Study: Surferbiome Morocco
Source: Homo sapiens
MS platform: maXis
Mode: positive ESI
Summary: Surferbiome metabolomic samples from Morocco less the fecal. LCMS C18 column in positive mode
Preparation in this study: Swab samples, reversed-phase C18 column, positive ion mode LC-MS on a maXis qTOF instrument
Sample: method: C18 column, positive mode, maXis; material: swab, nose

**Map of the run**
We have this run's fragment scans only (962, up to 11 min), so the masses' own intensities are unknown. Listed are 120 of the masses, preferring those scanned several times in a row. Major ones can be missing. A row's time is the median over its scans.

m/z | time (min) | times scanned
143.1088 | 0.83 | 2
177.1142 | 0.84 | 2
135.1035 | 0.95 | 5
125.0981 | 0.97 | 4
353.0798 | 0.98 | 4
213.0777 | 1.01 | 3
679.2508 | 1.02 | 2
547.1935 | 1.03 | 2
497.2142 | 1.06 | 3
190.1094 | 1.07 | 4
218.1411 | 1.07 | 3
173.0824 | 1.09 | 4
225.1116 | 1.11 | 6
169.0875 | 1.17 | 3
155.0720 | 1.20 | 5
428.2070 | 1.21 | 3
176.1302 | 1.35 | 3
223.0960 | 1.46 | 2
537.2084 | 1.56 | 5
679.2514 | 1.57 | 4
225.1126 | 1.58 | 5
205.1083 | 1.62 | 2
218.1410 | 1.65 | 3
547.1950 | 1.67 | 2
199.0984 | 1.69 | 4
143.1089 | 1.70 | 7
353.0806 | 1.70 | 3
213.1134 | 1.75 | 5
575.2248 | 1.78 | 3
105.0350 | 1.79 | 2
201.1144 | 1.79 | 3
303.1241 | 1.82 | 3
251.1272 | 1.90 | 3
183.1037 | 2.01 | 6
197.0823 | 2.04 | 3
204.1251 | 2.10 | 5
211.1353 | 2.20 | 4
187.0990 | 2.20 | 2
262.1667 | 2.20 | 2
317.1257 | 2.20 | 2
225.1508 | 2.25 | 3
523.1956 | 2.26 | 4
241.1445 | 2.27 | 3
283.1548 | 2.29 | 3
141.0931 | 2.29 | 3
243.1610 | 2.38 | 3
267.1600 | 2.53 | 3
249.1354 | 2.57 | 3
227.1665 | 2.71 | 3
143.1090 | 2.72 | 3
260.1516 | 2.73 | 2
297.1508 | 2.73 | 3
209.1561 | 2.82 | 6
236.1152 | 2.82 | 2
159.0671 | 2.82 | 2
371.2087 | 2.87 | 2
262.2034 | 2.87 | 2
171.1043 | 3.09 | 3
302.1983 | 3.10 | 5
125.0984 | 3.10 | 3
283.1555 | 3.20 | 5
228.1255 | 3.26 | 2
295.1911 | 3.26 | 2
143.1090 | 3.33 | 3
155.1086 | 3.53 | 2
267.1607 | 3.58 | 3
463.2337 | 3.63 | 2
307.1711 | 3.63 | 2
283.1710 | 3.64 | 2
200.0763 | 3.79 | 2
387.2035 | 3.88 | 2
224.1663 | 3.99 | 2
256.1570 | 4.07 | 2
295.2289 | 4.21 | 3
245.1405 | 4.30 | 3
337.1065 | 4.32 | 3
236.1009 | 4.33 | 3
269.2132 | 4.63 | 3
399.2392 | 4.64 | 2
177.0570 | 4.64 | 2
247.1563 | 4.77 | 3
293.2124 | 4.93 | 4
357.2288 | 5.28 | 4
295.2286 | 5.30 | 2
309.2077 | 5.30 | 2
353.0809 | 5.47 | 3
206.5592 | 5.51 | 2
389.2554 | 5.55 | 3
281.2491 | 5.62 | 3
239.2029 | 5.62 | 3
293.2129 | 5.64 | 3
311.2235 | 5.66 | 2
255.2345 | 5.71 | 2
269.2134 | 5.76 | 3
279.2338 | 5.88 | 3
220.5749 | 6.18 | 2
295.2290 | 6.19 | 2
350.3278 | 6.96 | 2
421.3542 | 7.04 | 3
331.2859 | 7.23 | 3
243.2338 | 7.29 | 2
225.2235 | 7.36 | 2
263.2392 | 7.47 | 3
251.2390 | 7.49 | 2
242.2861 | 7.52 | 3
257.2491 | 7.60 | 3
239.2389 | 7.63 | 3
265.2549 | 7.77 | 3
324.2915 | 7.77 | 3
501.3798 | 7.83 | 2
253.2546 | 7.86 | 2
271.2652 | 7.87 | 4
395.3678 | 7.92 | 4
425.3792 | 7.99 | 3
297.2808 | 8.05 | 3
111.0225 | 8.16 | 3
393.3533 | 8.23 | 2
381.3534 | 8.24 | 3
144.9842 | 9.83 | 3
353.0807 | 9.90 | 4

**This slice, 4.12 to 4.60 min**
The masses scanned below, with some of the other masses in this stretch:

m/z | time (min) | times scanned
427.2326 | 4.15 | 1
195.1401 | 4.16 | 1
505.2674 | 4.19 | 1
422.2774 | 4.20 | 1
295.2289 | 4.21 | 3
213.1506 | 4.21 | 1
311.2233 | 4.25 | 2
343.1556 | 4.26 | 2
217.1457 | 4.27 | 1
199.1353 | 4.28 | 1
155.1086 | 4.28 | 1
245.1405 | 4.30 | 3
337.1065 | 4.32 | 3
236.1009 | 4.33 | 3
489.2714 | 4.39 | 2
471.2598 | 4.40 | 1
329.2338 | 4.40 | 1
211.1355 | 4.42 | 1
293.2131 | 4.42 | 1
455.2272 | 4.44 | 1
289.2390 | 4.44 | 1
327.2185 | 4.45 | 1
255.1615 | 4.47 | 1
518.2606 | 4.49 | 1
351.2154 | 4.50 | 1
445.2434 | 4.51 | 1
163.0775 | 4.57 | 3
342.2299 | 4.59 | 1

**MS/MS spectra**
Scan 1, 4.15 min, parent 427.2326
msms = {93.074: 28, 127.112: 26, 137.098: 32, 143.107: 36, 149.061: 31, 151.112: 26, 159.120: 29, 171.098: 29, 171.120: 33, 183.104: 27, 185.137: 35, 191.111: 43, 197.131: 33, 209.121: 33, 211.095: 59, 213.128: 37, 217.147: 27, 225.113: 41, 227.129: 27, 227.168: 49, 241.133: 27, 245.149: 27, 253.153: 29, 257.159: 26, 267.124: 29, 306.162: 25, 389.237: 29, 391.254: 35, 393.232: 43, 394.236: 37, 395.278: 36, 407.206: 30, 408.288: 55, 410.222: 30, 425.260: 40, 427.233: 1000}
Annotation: Ion formula C20H36NaO8+; adduct and structure open. Another ion of the same compound would help confirm this.

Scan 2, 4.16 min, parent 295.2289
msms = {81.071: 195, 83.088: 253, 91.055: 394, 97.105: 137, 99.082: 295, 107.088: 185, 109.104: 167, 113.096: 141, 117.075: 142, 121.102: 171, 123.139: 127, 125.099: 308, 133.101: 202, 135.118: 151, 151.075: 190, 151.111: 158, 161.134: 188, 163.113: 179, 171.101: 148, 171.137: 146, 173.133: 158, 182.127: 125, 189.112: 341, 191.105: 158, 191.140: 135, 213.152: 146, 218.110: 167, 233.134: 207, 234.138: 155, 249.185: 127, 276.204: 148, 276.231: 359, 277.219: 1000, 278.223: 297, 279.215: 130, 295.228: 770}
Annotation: Ion formula C18H31O3+; adduct and structure open.

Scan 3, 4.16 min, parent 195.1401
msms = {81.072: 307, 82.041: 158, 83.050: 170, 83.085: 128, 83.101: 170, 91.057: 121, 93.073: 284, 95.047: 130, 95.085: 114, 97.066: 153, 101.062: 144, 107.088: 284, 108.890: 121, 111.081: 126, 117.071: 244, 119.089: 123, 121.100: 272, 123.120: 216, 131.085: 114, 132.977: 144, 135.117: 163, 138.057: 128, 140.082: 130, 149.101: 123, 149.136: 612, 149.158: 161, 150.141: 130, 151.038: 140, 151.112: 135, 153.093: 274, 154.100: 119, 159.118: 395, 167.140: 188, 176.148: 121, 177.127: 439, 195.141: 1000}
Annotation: Ion formula C12H19O2+; adduct and structure open.

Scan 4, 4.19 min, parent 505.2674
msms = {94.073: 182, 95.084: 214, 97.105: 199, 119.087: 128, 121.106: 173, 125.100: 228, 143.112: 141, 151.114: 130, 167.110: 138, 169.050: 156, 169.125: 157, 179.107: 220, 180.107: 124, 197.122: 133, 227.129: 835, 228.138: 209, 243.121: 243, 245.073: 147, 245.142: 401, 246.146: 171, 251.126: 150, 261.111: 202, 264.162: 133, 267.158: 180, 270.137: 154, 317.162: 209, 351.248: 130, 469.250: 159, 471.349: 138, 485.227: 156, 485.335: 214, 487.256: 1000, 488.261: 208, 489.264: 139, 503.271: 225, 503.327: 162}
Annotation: Neutral losses: H2O to 487.256, 2 H2O to 469.250. Fragments with one fitting formula: 169.125 C10H17O2+, 119.087 C9H11+. Ranked ion formulas (unconfirmed): C22H42NaO11+, score 0.20; C23H38N4NaO7+, score 0.12.

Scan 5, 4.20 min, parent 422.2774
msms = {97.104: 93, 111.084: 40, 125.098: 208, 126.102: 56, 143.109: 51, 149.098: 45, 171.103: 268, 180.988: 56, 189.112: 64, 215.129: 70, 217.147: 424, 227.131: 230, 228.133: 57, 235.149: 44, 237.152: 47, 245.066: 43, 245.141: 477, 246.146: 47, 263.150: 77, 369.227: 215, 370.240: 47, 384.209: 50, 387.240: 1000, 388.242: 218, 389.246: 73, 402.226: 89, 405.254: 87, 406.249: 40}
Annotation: Best ion formula, uncertain: C20H40NO8+.
Assigned peaks: 406.249 C19H36NO8+ loss of CH4 | 405.254 C20H37O8+ loss of NH3 | 387.240 C20H35O7+ loss of H2O + NH3 | 369.227 C20H33O6+ loss of 2 H2O + NH3 | 263.150 C12H23O6+ | 245.141 C12H21O5+ | 227.131 C12H19O4+ | 217.147 C11H21O4+ | 215.129 C11H19O4+ | 189.112 C9H17O4+ | 171.103 C9H15O3+ | 149.098 C10H13O+ | 143.109 C8H15O2+ | 125.098 C8H13O+

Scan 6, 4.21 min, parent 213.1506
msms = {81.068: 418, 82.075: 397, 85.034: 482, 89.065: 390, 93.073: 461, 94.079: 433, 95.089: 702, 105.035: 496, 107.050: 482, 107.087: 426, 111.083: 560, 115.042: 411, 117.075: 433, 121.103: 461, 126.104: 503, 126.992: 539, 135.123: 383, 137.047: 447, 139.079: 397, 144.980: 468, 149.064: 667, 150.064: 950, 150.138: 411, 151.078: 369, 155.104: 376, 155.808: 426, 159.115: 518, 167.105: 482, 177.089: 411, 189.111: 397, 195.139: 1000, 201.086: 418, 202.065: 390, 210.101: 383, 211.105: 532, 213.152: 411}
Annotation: Best ion formula, uncertain: C12H21O3+. Some main peaks are unassigned, so the spectrum may be mixed.

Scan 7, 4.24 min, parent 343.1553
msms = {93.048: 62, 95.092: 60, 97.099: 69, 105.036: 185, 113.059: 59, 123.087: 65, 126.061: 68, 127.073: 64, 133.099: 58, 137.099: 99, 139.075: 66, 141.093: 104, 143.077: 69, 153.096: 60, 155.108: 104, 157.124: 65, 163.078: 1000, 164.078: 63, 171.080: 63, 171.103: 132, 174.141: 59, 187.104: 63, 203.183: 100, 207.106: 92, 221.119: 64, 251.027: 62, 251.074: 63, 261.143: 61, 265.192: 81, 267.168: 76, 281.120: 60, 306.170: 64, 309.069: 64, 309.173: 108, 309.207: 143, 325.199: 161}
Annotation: Tentatively Di(propylene glycol) dibenzoate, CC(COCC(C)OC(=O)c1ccccc1)OC(=O)c1ccccc1 (C20H22O5, [M+H]+). (p = 0.54).
Assigned peaks: 281.120 C18H17O3+ loss of C2H6O2 | 221.119 C13H17O3+ | 171.103 C9H15O3+ | 171.080 C12H11O+ | 163.078 C10H11O2+ | 157.124 C9H17O2+ | 155.108 C9H15O2+ | 141.093 C8H13O2+ | 113.059 C6H9O2+ | 105.036 C7H5O+
Candidates for C20H22O5 [M+H]+, with the chance of each: Di(propylene glycol) dibenzoate, CC(COCC(C)OC(=O)c1ccccc1)OC(=O)c1ccccc1 0.54 | 2-(2-benzoyloxypropoxy)propyl benzoate, CC(COC(=O)c1ccccc1)OCC(C)OC(=O)c1ccccc1 0.10 | 3-(3-benzoyloxypropoxy)propyl benzoate, O=C(OCCCOCCCOC(=O)c1ccccc1)c1ccccc1 0.07 | other 0.29

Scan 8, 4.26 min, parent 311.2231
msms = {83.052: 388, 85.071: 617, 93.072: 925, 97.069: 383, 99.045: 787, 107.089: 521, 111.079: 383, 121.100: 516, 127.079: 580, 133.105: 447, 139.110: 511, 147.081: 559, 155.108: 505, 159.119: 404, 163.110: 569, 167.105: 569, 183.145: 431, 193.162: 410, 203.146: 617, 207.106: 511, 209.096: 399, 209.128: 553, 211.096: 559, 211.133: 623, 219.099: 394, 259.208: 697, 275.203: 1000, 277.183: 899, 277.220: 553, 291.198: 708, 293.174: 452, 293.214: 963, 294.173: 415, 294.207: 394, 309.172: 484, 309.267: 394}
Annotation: Ion formula C18H31O4+; adduct and structure open. Some main peaks are unassigned, so the spectrum may be mixed.

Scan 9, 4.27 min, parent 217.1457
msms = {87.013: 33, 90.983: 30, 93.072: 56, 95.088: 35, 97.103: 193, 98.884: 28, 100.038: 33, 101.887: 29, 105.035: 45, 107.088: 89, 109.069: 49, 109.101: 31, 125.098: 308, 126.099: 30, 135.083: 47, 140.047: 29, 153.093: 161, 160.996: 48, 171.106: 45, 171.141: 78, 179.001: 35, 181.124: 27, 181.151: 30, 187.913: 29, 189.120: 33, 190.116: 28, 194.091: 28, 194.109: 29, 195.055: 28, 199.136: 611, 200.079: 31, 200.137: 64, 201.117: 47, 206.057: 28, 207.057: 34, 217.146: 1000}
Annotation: C11H21O4+; most likely C11H20O4 as [M+H]+. No structure assigned. (p = 0.78).
Assigned peaks: 217.146 C11H21O4+ precursor | 199.136 C11H19O3+ loss of H2O | 181.124 C11H17O2+ loss of 2 H2O | 171.141 C10H19O2+ loss of CH2O2 | 153.093 C9H13O2+ | 135.083 C9H11O+ | 125.098 C8H13O+ loss of C3H8O3 | 109.101 C8H13+ | 107.088 C8H11+ | 105.035 C7H5O+ | 97.103 C7H13+ | 95.088 C7H11+ | 93.072 C7H9+
Candidates for C11H20O4 [M+H]+, with the chance of each: azelaic acid monoethyl ester, CCOC(=O)CCCCCCCC(=O)O 0.13 | other 0.87

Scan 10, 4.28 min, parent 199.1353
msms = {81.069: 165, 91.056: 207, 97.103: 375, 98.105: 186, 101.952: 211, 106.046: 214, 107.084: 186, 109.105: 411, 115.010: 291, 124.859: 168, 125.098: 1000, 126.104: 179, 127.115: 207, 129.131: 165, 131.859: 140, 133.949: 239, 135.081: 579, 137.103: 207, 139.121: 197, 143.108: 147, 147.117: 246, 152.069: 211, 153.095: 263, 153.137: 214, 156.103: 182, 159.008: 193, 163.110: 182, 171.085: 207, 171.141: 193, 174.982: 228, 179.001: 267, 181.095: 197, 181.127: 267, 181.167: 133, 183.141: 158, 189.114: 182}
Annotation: Best ion formula, uncertain: C11H19O3+. Some main peaks are unassigned, so the spectrum may be mixed.

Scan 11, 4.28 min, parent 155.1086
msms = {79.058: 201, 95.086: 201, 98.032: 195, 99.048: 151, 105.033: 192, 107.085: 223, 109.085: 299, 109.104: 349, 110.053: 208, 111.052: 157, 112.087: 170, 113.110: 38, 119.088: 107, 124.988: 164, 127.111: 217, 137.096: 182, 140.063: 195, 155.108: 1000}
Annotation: Best ion formula, uncertain: C9H15O2+.

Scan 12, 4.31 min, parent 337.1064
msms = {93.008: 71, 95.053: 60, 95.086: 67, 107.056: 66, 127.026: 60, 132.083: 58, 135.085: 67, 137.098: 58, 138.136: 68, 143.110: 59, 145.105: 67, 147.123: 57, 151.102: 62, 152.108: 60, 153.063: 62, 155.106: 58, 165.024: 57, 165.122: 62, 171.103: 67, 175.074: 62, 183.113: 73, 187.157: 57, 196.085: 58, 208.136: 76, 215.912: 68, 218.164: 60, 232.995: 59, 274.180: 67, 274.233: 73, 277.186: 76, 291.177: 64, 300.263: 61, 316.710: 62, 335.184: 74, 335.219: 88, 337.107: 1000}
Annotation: Ion formula C18H18NaO5+; adduct and structure open. Another ion of the same compound would help confirm this.

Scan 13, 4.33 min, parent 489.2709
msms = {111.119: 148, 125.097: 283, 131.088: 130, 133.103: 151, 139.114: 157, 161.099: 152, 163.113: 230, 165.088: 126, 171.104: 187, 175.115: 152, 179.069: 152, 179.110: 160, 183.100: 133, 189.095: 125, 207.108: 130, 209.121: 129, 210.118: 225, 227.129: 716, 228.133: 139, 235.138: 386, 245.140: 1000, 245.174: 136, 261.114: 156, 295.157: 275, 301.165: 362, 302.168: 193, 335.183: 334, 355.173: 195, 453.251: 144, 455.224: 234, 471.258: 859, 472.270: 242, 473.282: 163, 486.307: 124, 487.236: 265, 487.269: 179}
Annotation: Best ion formula, uncertain: C24H41O10+. A better scan would help confirm this. (p = 0.76).
Assigned peaks: 471.258 C24H39O9+ loss of H2O | 453.251 C24H37O8+ loss of 2 H2O | 301.165 C15H25O6+ | 295.157 C16H23O5+ | 261.114 C15H17O4+ | 245.174 C13H25O4+ | 245.140 C12H21O5+ | 227.129 C12H19O4+ | 171.104 C9H15O3+ | 163.113 C11H15O+ | 161.099 C11H13O+ | 139.114 C9H15O+ | 133.103 C10H13+ | 131.088 C10H11+ | 125.097 C8H13O+ | 111.119 C8H15+

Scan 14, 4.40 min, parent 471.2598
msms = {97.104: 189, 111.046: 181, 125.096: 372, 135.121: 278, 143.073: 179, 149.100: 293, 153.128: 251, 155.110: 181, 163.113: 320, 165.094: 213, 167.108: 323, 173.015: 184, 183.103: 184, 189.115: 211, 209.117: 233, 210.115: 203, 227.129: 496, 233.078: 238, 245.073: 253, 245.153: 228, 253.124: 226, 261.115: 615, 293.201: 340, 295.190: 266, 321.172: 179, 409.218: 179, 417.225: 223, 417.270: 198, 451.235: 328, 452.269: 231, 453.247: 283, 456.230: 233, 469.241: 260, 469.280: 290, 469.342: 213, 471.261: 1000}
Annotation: Best ion formula, uncertain: C24H39O9+. Another ion of the same compound would help confirm this.

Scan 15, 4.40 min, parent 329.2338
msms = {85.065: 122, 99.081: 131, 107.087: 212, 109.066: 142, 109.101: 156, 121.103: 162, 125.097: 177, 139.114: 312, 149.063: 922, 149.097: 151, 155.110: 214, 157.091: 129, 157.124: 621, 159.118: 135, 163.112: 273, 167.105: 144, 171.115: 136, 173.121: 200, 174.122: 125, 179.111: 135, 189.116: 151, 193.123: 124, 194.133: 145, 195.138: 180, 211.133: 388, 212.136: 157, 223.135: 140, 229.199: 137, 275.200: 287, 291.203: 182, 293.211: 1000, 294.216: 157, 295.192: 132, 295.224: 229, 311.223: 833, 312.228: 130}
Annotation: C18H33O5+; most likely C18H32O5 as [M+H]+. No structure assigned. (p = 0.80).
Assigned peaks: 311.223 C18H31O4+ loss of H2O | 295.192 C17H27O4+ | 293.211 C18H29O3+ loss of 2 H2O | 275.200 C18H27O2+ loss of 3 H2O | 229.199 C17H25+ | 211.133 C12H19O3+ | 195.138 C12H19O2+ | 163.112 C11H15O+ | 159.118 C12H15+ | 157.124 C9H17O2+ | 155.110 C9H15O2+ | 149.097 C10H13O+ | 149.063 C9H9O2+ | 139.114 C9H15O+ | 125.097 C8H13O+ | 121.103 C9H13+ | 109.101 C8H13+ | 109.066 C7H9O+ | 107.087 C8H11+ | 99.081 C6H11O+ | 85.065 C5H9O+

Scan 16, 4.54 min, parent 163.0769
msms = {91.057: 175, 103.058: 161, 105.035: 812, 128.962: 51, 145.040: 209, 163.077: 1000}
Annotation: Ion formula C10H11O2+; adduct and structure open. May be an in-source fragment. (p = 1.00).
Assigned peaks: 163.077 C10H11O2+ precursor | 105.035 C7H5O+ loss of C3H6O

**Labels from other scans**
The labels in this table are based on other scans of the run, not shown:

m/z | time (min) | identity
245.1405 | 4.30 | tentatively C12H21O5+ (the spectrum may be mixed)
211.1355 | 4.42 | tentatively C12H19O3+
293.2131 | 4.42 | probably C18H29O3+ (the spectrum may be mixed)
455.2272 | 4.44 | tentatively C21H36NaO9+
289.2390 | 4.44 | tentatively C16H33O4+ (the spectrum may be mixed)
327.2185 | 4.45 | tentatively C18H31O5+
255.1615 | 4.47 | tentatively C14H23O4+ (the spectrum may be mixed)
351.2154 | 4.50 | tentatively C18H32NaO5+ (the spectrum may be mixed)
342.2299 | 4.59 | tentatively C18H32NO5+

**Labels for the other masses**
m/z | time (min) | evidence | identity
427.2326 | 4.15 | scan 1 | probably C20H36NaO8+
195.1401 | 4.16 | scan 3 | probably C12H19O2+
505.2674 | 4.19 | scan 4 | unknown
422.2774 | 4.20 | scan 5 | tentatively C20H40NO8+
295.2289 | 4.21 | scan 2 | probably C18H31O3+
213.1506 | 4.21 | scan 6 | tentatively C12H21O3+ (the spectrum may be mixed)
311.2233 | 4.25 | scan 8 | probably C18H31O4+ (the spectrum may be mixed)
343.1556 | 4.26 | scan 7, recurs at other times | tentatively Di(propylene glycol) dibenzoate, C20H22O5 [M+H]+, usually a lab contaminant (perhaps background, or a peak's tail)
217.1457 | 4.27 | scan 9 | probably C11H20O4 [M+H]+
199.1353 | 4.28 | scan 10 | tentatively C11H19O3+ (the spectrum may be mixed)
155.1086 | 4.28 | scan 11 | tentatively C9H15O2+
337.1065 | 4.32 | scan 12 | probably C18H18NaO5+
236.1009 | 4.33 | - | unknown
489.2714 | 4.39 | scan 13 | tentatively C24H41O10+
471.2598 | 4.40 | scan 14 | tentatively C24H39O9+
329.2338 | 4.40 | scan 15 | probably C18H32O5 [M+H]+
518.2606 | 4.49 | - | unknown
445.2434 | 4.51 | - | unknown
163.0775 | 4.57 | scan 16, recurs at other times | C10H11O2+ (perhaps background, or a peak's tail)